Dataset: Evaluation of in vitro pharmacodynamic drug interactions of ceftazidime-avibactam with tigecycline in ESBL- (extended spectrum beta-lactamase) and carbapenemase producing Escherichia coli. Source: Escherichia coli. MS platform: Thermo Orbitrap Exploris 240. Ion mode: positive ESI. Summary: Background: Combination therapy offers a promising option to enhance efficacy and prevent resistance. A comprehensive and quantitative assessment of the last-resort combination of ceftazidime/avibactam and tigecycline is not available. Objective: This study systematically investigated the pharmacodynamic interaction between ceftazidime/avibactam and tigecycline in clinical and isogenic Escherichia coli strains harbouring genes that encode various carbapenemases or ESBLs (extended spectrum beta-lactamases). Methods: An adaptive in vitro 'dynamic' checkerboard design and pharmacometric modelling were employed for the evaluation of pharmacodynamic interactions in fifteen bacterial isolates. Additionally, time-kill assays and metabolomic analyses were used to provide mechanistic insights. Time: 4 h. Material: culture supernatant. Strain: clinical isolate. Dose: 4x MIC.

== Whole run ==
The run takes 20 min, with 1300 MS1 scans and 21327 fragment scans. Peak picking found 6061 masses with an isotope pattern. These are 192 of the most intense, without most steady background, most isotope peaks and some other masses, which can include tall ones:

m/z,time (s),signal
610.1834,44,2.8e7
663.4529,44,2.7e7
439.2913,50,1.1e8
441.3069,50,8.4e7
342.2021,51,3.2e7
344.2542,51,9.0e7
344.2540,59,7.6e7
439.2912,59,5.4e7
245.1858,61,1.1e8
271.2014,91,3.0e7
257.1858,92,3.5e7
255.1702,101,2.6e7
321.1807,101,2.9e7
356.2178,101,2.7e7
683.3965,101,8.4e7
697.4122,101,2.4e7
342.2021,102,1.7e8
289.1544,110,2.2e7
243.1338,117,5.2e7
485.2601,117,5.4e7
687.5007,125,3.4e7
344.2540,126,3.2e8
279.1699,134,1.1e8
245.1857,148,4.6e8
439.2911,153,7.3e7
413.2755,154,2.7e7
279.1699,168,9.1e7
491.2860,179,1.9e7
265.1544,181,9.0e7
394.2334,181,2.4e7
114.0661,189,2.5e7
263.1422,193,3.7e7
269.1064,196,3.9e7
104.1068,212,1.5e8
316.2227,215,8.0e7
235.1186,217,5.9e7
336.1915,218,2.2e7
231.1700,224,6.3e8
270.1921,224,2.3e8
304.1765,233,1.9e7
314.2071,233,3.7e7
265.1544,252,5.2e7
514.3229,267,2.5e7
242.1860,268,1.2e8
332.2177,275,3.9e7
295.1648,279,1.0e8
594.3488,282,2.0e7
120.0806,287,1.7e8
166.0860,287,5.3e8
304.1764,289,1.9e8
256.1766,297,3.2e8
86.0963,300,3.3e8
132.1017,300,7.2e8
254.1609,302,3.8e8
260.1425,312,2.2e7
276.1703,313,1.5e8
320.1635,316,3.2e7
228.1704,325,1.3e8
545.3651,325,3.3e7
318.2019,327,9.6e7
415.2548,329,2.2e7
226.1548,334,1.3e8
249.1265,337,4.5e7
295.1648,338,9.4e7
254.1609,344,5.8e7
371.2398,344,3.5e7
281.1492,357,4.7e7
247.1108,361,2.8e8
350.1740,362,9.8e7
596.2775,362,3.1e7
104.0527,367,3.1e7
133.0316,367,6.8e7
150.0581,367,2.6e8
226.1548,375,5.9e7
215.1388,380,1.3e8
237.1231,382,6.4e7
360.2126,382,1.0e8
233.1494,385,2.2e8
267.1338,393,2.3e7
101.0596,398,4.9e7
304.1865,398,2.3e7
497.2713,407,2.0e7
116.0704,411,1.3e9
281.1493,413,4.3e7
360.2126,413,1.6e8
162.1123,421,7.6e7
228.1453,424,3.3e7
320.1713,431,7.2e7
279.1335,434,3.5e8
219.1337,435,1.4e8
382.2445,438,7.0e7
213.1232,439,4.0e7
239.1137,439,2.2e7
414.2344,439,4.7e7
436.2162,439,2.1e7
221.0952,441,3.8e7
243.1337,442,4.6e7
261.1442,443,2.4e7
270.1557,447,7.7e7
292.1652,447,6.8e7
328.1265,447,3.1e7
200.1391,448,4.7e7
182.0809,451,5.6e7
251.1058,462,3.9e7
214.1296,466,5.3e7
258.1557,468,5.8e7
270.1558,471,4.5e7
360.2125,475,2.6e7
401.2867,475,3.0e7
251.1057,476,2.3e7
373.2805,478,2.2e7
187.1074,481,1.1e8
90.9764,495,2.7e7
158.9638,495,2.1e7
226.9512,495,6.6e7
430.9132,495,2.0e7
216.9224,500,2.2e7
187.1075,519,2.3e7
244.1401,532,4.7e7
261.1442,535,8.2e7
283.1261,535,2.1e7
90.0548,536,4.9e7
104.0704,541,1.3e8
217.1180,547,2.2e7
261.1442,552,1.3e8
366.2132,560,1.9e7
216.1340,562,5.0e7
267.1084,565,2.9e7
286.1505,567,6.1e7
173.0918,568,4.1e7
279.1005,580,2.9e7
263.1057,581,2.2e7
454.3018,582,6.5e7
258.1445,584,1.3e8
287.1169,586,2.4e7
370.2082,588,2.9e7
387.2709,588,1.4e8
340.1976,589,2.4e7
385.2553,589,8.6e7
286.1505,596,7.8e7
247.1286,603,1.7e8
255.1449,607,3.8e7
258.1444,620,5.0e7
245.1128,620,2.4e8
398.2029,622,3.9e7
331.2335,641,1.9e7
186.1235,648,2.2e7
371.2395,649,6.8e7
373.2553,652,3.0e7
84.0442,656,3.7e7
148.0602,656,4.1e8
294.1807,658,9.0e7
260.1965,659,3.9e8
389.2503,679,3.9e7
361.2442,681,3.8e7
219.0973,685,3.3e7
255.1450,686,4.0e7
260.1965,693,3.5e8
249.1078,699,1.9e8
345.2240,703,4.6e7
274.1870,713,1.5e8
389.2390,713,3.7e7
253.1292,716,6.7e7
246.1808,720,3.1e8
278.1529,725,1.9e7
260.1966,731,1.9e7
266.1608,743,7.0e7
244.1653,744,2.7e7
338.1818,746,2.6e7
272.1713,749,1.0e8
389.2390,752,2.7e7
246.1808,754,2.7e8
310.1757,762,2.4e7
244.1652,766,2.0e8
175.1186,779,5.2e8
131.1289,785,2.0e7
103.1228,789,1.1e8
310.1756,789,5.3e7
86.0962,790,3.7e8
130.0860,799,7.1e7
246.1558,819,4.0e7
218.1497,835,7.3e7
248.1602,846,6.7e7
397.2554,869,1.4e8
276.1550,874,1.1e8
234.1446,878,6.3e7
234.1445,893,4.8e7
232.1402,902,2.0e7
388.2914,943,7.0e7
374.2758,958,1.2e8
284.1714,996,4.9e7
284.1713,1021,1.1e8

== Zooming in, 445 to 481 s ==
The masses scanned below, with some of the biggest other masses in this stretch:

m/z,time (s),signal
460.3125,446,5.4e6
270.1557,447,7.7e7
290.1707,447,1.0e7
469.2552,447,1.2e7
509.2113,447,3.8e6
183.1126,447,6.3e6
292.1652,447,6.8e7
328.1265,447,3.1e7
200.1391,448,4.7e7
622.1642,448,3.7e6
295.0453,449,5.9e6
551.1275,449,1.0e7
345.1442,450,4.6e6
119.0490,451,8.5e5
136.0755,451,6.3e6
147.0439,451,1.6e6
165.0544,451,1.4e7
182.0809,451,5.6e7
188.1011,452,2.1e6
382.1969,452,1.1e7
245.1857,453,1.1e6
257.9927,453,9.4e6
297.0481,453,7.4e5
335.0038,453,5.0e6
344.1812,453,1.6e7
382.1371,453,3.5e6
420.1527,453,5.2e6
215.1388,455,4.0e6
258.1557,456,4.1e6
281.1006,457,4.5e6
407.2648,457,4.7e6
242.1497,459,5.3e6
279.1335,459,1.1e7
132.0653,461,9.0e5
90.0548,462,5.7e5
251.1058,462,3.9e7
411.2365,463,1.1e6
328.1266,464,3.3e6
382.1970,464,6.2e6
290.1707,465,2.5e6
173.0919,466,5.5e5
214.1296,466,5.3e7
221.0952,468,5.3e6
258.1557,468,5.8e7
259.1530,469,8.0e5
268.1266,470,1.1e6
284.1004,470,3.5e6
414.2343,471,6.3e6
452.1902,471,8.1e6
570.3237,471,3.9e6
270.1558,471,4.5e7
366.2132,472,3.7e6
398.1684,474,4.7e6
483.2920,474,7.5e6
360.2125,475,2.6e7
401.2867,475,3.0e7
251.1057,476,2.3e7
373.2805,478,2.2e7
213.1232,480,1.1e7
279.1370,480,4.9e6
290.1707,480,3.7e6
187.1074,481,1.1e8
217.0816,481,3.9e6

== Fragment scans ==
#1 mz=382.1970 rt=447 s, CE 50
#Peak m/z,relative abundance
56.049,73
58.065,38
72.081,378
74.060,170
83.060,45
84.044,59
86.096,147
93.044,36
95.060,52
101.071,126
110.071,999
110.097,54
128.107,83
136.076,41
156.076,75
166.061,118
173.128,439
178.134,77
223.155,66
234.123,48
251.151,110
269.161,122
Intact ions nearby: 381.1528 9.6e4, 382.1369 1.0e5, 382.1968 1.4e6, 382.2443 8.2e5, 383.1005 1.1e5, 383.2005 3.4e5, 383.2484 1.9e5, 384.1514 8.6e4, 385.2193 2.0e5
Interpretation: [M+H]+ of C18H27N3O6; a weak lead is Thr-Val-Tyr, CC(C)C(NC(=O)C(N)C(C)O)C(=O)NC(Cc1ccc(O)cc1)C(=O)O or something close to it.
Peak formulas, by exact mass:
56.049 C3H6N+
72.081 C4H10N+
74.060 C3H8NO+
83.060 C4H7N2+
84.044 C4H6NO+
86.096 C5H12N+
95.060 C5H7N2+
101.071 C4H9N2O+
110.071 C5H8N3+
110.097 C7H12N+
128.107 C7H14NO+
136.076 C8H10NO+
156.076 C6H10N3O2+
166.061 C7H8N3O2+
173.128 C8H17N2O2+
178.134 C10H16N3+
234.123 C12H16N3O2+
251.151 C14H21NO3+•
Ranked candidates for C18H27N3O6 [M+H]+:
Thr-Val-Tyr, CC(C)C(NC(=O)C(N)C(C)O)C(=O)NC(Cc1ccc(O)cc1)C(=O)O (0.36)
not listed (0.64)

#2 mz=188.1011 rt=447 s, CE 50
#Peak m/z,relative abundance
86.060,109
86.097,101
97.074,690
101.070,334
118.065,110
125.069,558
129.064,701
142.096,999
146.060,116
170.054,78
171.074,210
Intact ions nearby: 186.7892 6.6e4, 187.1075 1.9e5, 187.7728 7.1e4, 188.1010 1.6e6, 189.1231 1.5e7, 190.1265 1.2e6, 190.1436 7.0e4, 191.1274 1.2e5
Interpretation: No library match. No confident formula. Precursor loses NH3 to 171.074, CH2O2 to 142.096. Fragments with one fitting formula: 86.060 C4H8NO+.

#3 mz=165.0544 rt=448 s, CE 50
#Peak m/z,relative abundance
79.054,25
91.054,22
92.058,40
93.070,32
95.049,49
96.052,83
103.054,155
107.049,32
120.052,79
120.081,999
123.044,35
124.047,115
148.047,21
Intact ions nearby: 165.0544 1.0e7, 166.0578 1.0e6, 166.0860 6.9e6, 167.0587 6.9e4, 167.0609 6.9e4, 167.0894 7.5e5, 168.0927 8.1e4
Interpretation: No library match. No confident formula. Fragments with one fitting formula: 103.054 C8H7+.

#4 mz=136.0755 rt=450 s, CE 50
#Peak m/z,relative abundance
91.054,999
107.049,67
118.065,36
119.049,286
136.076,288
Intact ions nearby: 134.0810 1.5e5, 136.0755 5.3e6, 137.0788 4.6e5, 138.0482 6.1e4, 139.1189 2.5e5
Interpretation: Ion formula C8H10NO+; adduct and structure open. May be an in-source fragment.
Peak formulas, by exact mass:
91.054 C7H7+ (CH3NO lost)
107.049 C7H7O+ (CH3N lost)
119.049 C8H7O+ (NH3 lost)
136.076 C8H10NO+ (precursor)

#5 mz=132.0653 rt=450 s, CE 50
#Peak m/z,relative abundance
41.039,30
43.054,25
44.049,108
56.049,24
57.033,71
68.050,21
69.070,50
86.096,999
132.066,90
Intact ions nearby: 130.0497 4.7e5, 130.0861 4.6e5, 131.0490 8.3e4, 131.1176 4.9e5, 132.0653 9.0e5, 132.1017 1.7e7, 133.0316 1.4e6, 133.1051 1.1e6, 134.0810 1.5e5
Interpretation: Ion formula C5H10NO3+; adduct and structure open. Some main peaks are unassigned, so the spectrum may be mixed. The spectrum may be mixed.

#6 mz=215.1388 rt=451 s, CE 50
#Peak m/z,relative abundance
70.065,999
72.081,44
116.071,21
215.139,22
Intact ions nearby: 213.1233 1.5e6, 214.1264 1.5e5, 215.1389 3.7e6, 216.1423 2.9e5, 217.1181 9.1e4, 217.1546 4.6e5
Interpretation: Likely H-Pro-Val-OH, CC(C)C(NC(=O)C1CCCN1)C(=O)O or a close isomer (C10H18N2O3, [M+H]+).
Peak formulas, by exact mass:
70.065 C4H8N+
72.081 C4H10N+
215.139 C10H19N2O3+ (precursor)

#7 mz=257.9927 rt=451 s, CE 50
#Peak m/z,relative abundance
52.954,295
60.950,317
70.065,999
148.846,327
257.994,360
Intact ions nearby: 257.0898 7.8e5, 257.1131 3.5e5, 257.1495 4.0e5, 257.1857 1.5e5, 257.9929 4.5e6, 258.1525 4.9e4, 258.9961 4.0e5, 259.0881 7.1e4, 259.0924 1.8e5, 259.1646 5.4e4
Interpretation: Reads as inorganic or metal-containing ion.

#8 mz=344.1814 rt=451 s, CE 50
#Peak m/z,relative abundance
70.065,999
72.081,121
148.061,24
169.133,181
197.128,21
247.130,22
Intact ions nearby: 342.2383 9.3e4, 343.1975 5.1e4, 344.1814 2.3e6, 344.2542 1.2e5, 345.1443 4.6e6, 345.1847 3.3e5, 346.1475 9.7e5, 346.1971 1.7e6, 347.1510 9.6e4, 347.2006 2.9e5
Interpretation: Likely Pro-Val-Glu, CC(C)C(NC(=O)C1CCCN1)C(=O)NC(CCC(=O)O)C(=O)O or a close isomer (C15H25N3O6, [M+H]+).
Peak formulas, by exact mass:
70.065 C4H8N+
72.081 C4H10N+
169.133 C9H17N2O+

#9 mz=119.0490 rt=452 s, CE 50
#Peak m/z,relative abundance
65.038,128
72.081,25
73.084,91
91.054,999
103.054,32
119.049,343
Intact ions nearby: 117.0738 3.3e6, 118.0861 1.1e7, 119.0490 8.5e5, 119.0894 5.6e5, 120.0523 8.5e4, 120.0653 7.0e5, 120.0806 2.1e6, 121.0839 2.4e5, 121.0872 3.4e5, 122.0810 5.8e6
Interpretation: Comes out with scan 4, whose fragments include this mass, so it may be a piece broken off in the ion source. From this scan alone: Ion formula C8H7O+; adduct and structure open.
Peak formulas, by exact mass:
65.038 C5H5+ (C3H2O lost)
91.054 C7H7+ (CO lost)
119.049 C8H7O+ (precursor)

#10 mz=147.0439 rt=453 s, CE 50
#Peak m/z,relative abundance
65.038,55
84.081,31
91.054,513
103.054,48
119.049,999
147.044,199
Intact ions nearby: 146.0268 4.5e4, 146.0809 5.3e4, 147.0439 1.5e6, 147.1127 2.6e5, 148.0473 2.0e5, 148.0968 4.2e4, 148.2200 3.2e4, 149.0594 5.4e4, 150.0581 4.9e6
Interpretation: Ion formula C9H7O2+; adduct and structure open. May be an in-source fragment.
Peak formulas, by exact mass:
65.038 C5H5+ (C4H2O2 lost)
91.054 C7H7+ (C2O2 lost)
103.054 C8H7+ (CO2 lost)
119.049 C8H7O+ (CO lost)
147.044 C9H7O2+ (precursor)

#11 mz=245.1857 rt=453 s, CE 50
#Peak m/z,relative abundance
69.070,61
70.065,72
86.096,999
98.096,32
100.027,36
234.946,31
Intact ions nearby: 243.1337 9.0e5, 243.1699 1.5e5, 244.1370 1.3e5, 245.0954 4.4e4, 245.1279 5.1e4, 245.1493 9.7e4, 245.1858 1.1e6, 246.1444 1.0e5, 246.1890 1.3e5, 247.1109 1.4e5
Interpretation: [M+H]+ of C12H24N2O3; a weak lead is H-Leu-Ile-OH, CCC(C)C(NC(=O)C(N)CC(C)C)C(=O)O or something close to it.
Peak formulas, by exact mass:
69.070 C5H9+
70.065 C4H8N+
86.096 C5H12N+

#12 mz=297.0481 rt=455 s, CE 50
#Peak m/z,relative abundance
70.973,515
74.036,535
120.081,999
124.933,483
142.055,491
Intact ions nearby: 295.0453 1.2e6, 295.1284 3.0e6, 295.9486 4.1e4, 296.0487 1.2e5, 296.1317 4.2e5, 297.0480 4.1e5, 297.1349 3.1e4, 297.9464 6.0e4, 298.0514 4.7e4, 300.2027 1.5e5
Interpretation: Ion formula C10H14KN2O6+; adduct and structure open. Another ion of the same compound would help confirm this.
Peak formulas, by exact mass:
120.081 C8H10N+

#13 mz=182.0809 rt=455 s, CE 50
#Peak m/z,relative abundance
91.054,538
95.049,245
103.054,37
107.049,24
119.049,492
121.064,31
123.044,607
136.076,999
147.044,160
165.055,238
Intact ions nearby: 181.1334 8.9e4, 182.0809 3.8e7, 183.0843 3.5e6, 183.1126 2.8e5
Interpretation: Neutral formula C9H11NO3 ([M+H]+); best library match Tyrosine, SMILES NC(Cc1ccc(O)cc1)C(=O)O.
Peak formulas, by exact mass:
91.054 C7H7+ (C2H5NO3 lost)
95.049 C6H7O+ (C3H5NO2 lost)
103.054 C8H7+ (CH5NO3 lost)
107.049 C7H7O+ (C2H5NO2 lost)
119.049 C8H7O+ (CH5NO2 lost)
121.064 C8H9O+ (CH3NO2 lost)
123.044 C7H7O2+ (C2H5NO lost)
136.076 C8H10NO+ (CH2O2 lost)
147.044 C9H7O2+ (H2O + NH3 lost)
165.055 C9H9O3+ (NH3 lost)

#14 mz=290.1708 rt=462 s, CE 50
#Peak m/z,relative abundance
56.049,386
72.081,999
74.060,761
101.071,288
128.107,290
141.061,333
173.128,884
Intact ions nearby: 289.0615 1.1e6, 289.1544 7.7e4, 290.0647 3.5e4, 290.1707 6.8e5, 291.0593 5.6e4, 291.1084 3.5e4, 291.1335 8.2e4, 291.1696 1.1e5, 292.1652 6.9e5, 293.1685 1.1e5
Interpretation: [M+H]+ of C12H23N3O5; a weak lead is Thr-Val-Ala, CC(NC(=O)C(NC(=O)C(N)C(C)O)C(C)C)C(=O)O or something close to it.
Peak formulas, by exact mass:
56.049 C3H6N+
72.081 C4H10N+
74.060 C3H8NO+
101.071 C4H9N2O+
128.107 C7H14NO+
173.128 C8H17N2O2+

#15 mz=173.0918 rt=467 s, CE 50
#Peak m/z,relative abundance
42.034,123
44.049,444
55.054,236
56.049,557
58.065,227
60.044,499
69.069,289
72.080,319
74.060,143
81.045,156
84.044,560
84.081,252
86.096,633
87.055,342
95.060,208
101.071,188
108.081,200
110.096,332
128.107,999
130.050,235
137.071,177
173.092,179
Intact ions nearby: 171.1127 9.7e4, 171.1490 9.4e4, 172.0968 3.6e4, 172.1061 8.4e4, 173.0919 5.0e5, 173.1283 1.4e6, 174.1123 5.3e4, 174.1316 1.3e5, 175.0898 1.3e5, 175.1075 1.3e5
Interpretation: Ion formula C7H13N2O3+; adduct and structure open. The spectrum may be mixed.
Peak formulas, by exact mass:
42.034 C2H4N+
44.049 C2H6N+
55.054 C4H7+
56.049 C3H6N+
58.065 C3H8N+
60.044 C2H6NO+
69.069 C5H9+
72.080 C4H10N+
74.060 C3H8NO+ (C4H5NO2 lost)
81.045 C4H5N2+ (C3H8O3 lost)
84.044 C4H6NO+ (C3H7NO2 lost)
84.081 C5H10N+ (C2H3NO3 lost)
86.096 C5H12N+ (C2HNO3 lost)
87.055 C3H7N2O+ (C4H6O2 lost)
95.060 C5H7N2+ (C2H6O3 lost)
101.071 C4H9N2O+ (C3H4O2 lost)
130.050 C5H8NO3+ (C2H5N lost)
137.071 C7H9N2O+ (2 H2O lost)
173.092 C7H13N2O3+ (precursor)

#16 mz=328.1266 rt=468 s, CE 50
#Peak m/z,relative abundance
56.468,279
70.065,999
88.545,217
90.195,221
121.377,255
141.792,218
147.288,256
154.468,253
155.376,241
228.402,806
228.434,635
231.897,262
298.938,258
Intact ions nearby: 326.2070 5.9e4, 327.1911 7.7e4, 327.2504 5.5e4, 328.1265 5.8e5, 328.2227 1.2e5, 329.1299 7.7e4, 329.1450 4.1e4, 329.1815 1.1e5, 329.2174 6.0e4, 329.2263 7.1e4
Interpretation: Comes out with scan 14, and together they fit one molecule, C12H23N3O5, as [M+H]+ there and [M+K]+ here. That would make the ion C12H23KN3O5+.

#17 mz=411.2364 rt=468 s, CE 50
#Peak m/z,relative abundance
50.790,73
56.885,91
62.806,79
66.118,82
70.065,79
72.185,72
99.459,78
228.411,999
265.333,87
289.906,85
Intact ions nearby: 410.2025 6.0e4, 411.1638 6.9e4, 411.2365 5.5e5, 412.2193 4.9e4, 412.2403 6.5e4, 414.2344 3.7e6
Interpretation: Ion formula C18H36KN4O4+; adduct and structure open. Another ion of the same compound would help confirm this. Some main peaks are unassigned, so the spectrum may be mixed.

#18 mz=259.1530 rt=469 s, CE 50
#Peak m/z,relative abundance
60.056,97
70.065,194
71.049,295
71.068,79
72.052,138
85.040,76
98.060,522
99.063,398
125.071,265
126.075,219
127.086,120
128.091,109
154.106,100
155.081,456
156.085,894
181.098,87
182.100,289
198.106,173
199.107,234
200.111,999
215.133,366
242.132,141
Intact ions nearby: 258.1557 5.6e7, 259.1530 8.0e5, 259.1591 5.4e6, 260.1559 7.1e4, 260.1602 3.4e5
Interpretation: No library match. No confident formula. Fragments with one fitting formula: 127.086 C6H11N2O+, 125.071 C6H9N2O+, 98.060 C5H8NO+, 85.040 C3H5N2O+, 71.049 C4H7O+, 70.065 C4H8N+. The spectrum may be mixed.

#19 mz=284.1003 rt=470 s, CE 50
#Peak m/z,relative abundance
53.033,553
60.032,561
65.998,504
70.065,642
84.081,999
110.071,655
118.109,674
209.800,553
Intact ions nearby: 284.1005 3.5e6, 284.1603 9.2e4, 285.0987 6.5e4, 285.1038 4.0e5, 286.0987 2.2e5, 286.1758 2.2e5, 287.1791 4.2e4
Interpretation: Ion formula C10H19KN3O4+; adduct and structure open. Another ion of the same compound would help confirm this.
Peak formulas, by exact mass:
65.998 C3NO+
70.065 C4H8N+
84.081 C5H10N+
110.071 C5H8N3+

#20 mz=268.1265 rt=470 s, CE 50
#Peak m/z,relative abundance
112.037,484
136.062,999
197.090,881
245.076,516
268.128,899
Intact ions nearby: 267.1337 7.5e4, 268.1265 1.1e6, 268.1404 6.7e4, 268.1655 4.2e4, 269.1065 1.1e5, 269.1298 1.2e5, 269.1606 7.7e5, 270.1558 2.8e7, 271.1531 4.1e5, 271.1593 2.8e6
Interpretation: Ion formula C10H19N3NaO4+; adduct and structure open. Another ion of the same compound would help confirm this.

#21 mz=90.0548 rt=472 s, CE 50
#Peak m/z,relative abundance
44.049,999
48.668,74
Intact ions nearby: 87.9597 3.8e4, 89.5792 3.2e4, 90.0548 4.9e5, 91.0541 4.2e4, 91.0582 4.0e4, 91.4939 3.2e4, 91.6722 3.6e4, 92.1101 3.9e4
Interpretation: Ion formula C3H8NO2+; adduct and structure open. A better scan would help confirm this.
Peak formulas, by exact mass:
44.049 C2H6N+ (CH2O2 lost)
Ranked candidates for C3H7NO2 [M+H]+:
Alanine, CC(N)C(=O)O (0.10)
beta-Alanine, NCCC(=O)O (0.05)
Sarcosine, CNCC(=O)O (0.04)
not listed (0.81)

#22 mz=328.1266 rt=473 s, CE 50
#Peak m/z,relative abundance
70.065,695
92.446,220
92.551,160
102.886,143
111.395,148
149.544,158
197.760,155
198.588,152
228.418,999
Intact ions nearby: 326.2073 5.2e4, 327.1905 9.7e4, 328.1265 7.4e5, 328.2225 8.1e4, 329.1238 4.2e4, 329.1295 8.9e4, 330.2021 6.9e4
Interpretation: Appears at about the same time as scan 14, and the two masses fit one molecule, C12H23N3O5, as [M+H]+ there and [M+K]+ here. That would make the ion C12H23KN3O5+.

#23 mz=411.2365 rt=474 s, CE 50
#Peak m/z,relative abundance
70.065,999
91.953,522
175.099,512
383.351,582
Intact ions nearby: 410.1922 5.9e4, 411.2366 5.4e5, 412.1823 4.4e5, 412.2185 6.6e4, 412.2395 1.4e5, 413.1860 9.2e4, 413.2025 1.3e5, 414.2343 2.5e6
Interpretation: [M+K]+ of C18H36N4O4; a weak lead is Leu-Lys-Leu, CC(C)CC(N)C(=O)NC(CCCCN)C(=O)NC(CC(C)C)C(=O)O or something close to it. Class: Polypeptides. Another ion of the same compound would help confirm this.
Peak formulas, by exact mass:
70.065 C4H8N+
175.099 C11H13NO+•

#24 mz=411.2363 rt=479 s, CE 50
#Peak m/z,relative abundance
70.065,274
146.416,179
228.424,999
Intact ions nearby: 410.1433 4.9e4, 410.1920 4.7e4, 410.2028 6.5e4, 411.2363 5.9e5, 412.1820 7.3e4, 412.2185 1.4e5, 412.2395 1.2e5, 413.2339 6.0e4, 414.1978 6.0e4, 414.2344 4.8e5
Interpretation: Ion formula C18H36KN4O4+; adduct and structure open. Another ion of the same compound would help confirm this. Some main peaks are unassigned, so the spectrum may be mixed.

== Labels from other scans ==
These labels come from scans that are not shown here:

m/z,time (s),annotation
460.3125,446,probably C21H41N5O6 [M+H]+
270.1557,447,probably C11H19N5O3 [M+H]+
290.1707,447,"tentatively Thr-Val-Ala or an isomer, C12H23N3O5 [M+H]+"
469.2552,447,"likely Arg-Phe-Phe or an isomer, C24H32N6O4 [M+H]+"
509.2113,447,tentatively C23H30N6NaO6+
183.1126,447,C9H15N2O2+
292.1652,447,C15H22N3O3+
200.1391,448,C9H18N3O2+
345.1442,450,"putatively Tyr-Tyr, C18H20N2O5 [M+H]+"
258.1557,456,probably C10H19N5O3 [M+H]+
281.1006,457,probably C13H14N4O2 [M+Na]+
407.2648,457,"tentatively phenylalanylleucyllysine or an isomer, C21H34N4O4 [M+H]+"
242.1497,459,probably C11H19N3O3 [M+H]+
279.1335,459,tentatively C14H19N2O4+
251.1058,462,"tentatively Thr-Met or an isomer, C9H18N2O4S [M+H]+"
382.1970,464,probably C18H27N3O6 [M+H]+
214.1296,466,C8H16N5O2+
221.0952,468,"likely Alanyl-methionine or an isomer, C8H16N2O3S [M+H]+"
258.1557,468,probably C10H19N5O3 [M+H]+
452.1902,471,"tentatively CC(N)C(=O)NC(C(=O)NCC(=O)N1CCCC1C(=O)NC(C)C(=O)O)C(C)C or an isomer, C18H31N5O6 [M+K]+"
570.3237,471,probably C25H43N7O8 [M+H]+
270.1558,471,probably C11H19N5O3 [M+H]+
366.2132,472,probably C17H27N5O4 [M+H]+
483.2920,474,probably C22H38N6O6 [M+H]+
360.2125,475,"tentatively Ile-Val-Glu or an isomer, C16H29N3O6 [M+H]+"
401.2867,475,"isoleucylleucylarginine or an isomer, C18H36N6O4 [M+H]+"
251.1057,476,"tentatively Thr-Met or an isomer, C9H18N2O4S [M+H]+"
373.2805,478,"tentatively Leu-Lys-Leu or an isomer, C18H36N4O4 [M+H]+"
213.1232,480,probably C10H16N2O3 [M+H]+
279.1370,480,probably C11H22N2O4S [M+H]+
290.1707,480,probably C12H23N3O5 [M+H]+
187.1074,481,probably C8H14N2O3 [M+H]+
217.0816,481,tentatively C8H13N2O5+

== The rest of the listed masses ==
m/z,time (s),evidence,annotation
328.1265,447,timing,probably [M+K]+ of the molecule that gives 290.1707 (tentatively Thr-Val-Ala or an isomer)
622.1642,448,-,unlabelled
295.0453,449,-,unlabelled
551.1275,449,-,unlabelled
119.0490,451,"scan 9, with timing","C8H7O+, probably an in-source fragment of the molecule that gives 182.0809 (putatively Tyrosine)"
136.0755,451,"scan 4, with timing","C8H10NO+, probably an in-source fragment of the molecule that gives 182.0809 (putatively Tyrosine)"
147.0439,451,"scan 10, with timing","C9H7O2+, probably an in-source fragment of the molecule that gives 182.0809 (putatively Tyrosine)"
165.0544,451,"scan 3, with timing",probably [M+H-NH3]+ of the molecule that gives 182.0809 (putatively Tyrosine)
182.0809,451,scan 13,"putatively Tyrosine, C9H11NO3 [M+H]+"
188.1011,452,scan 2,unlabelled
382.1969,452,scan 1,"tentatively Thr-Val-Tyr or an isomer, C18H27N3O6 [M+H]+"
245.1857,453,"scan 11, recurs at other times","tentatively H-Leu-Ile-OH or an isomer, C12H24N2O3 [M+H]+ (perhaps background, or a peak's tail)"
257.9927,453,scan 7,probably an inorganic or metal-containing ion
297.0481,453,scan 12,probably C10H14KN2O6+
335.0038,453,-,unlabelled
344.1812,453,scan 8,"likely Pro-Val-Glu or an isomer, C15H25N3O6 [M+H]+"
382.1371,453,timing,probably [M+K]+ of the molecule that gives 344.1812 (likely Pro-Val-Glu or an isomer)
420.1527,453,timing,probably [M+K]+ of the molecule that gives 382.1969 (tentatively Thr-Val-Tyr or an isomer)
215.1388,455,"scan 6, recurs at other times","likely H-Pro-Val-OH or an isomer, C10H18N2O3 [M+H]+ (perhaps background, or a peak's tail)"
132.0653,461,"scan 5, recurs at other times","probably C5H10NO3+ (the spectrum may be mixed) (perhaps background, or a peak's tail)"
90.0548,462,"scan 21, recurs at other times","probably C3H8NO2+ (perhaps background, or a peak's tail)"
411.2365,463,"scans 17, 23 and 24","tentatively Leu-Lys-Leu or an isomer, C18H36N4O4 [M+K]+"
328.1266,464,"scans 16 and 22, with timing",probably [M+K]+ of the molecule that gives 290.1707 (tentatively Thr-Val-Ala or an isomer)
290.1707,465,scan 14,"tentatively Thr-Val-Ala or an isomer, C12H23N3O5 [M+H]+"
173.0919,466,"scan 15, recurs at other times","C7H13N2O3+ (the spectrum may be mixed) (perhaps background, or a peak's tail)"
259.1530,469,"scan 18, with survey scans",probably an isotope peak of 258.1557
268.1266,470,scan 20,probably C10H19N3NaO4+
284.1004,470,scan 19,probably C10H19KN3O4+
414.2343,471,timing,probably [M+H]+ of the molecule that gives 452.1902 (C18H31N5O6)
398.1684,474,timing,probably [M+K]+ of the molecule that gives 360.2125 (tentatively Ile-Val-Glu or an isomer)

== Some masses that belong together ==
- At 447 s, 2 masses probably come from one molecule, tentatively Thr-Val-Ala or an isomer (C12H23N3O5): 290.1707 [M+H]+ and 328.1265 [M+K]+.
- At 451 s, 5 masses probably come from one molecule, putatively Tyrosine (C9H11NO3): 182.0809 [M+H]+, 165.0544 [M+H-NH3]+, 119.0490 fragment, 136.0755 fragment and 147.0439 fragment.
- At 452 s, 2 masses probably come from one molecule, tentatively Thr-Val-Tyr or an isomer (C18H27N3O6): 382.1969 [M+H]+ and 420.1527 [M+K]+.
- At 453 s, 2 masses probably come from one molecule, likely Pro-Val-Glu or an isomer (C15H25N3O6): 344.1812 [M+H]+ and 382.1371 [M+K]+.
- At 465 s, 2 masses probably come from one molecule, tentatively Thr-Val-Ala or an isomer (C12H23N3O5): 290.1707 [M+H]+ and 328.1266 [M+K]+.
- At 471 s, 2 masses probably come from one molecule, tentatively CC(N)C(=O)NC(C(=O)NCC(=O)N1CCCC1C(=O)NC(C)C(=O)O)C(C)C or an isomer (C18H31N5O6): 452.1902 [M+K]+ and 414.2343 [M+H]+.
- At 475 s, 2 masses probably come from one molecule, tentatively Ile-Val-Glu or an isomer (C16H29N3O6): 360.2125 [M+H]+ and 398.1684 [M+K]+.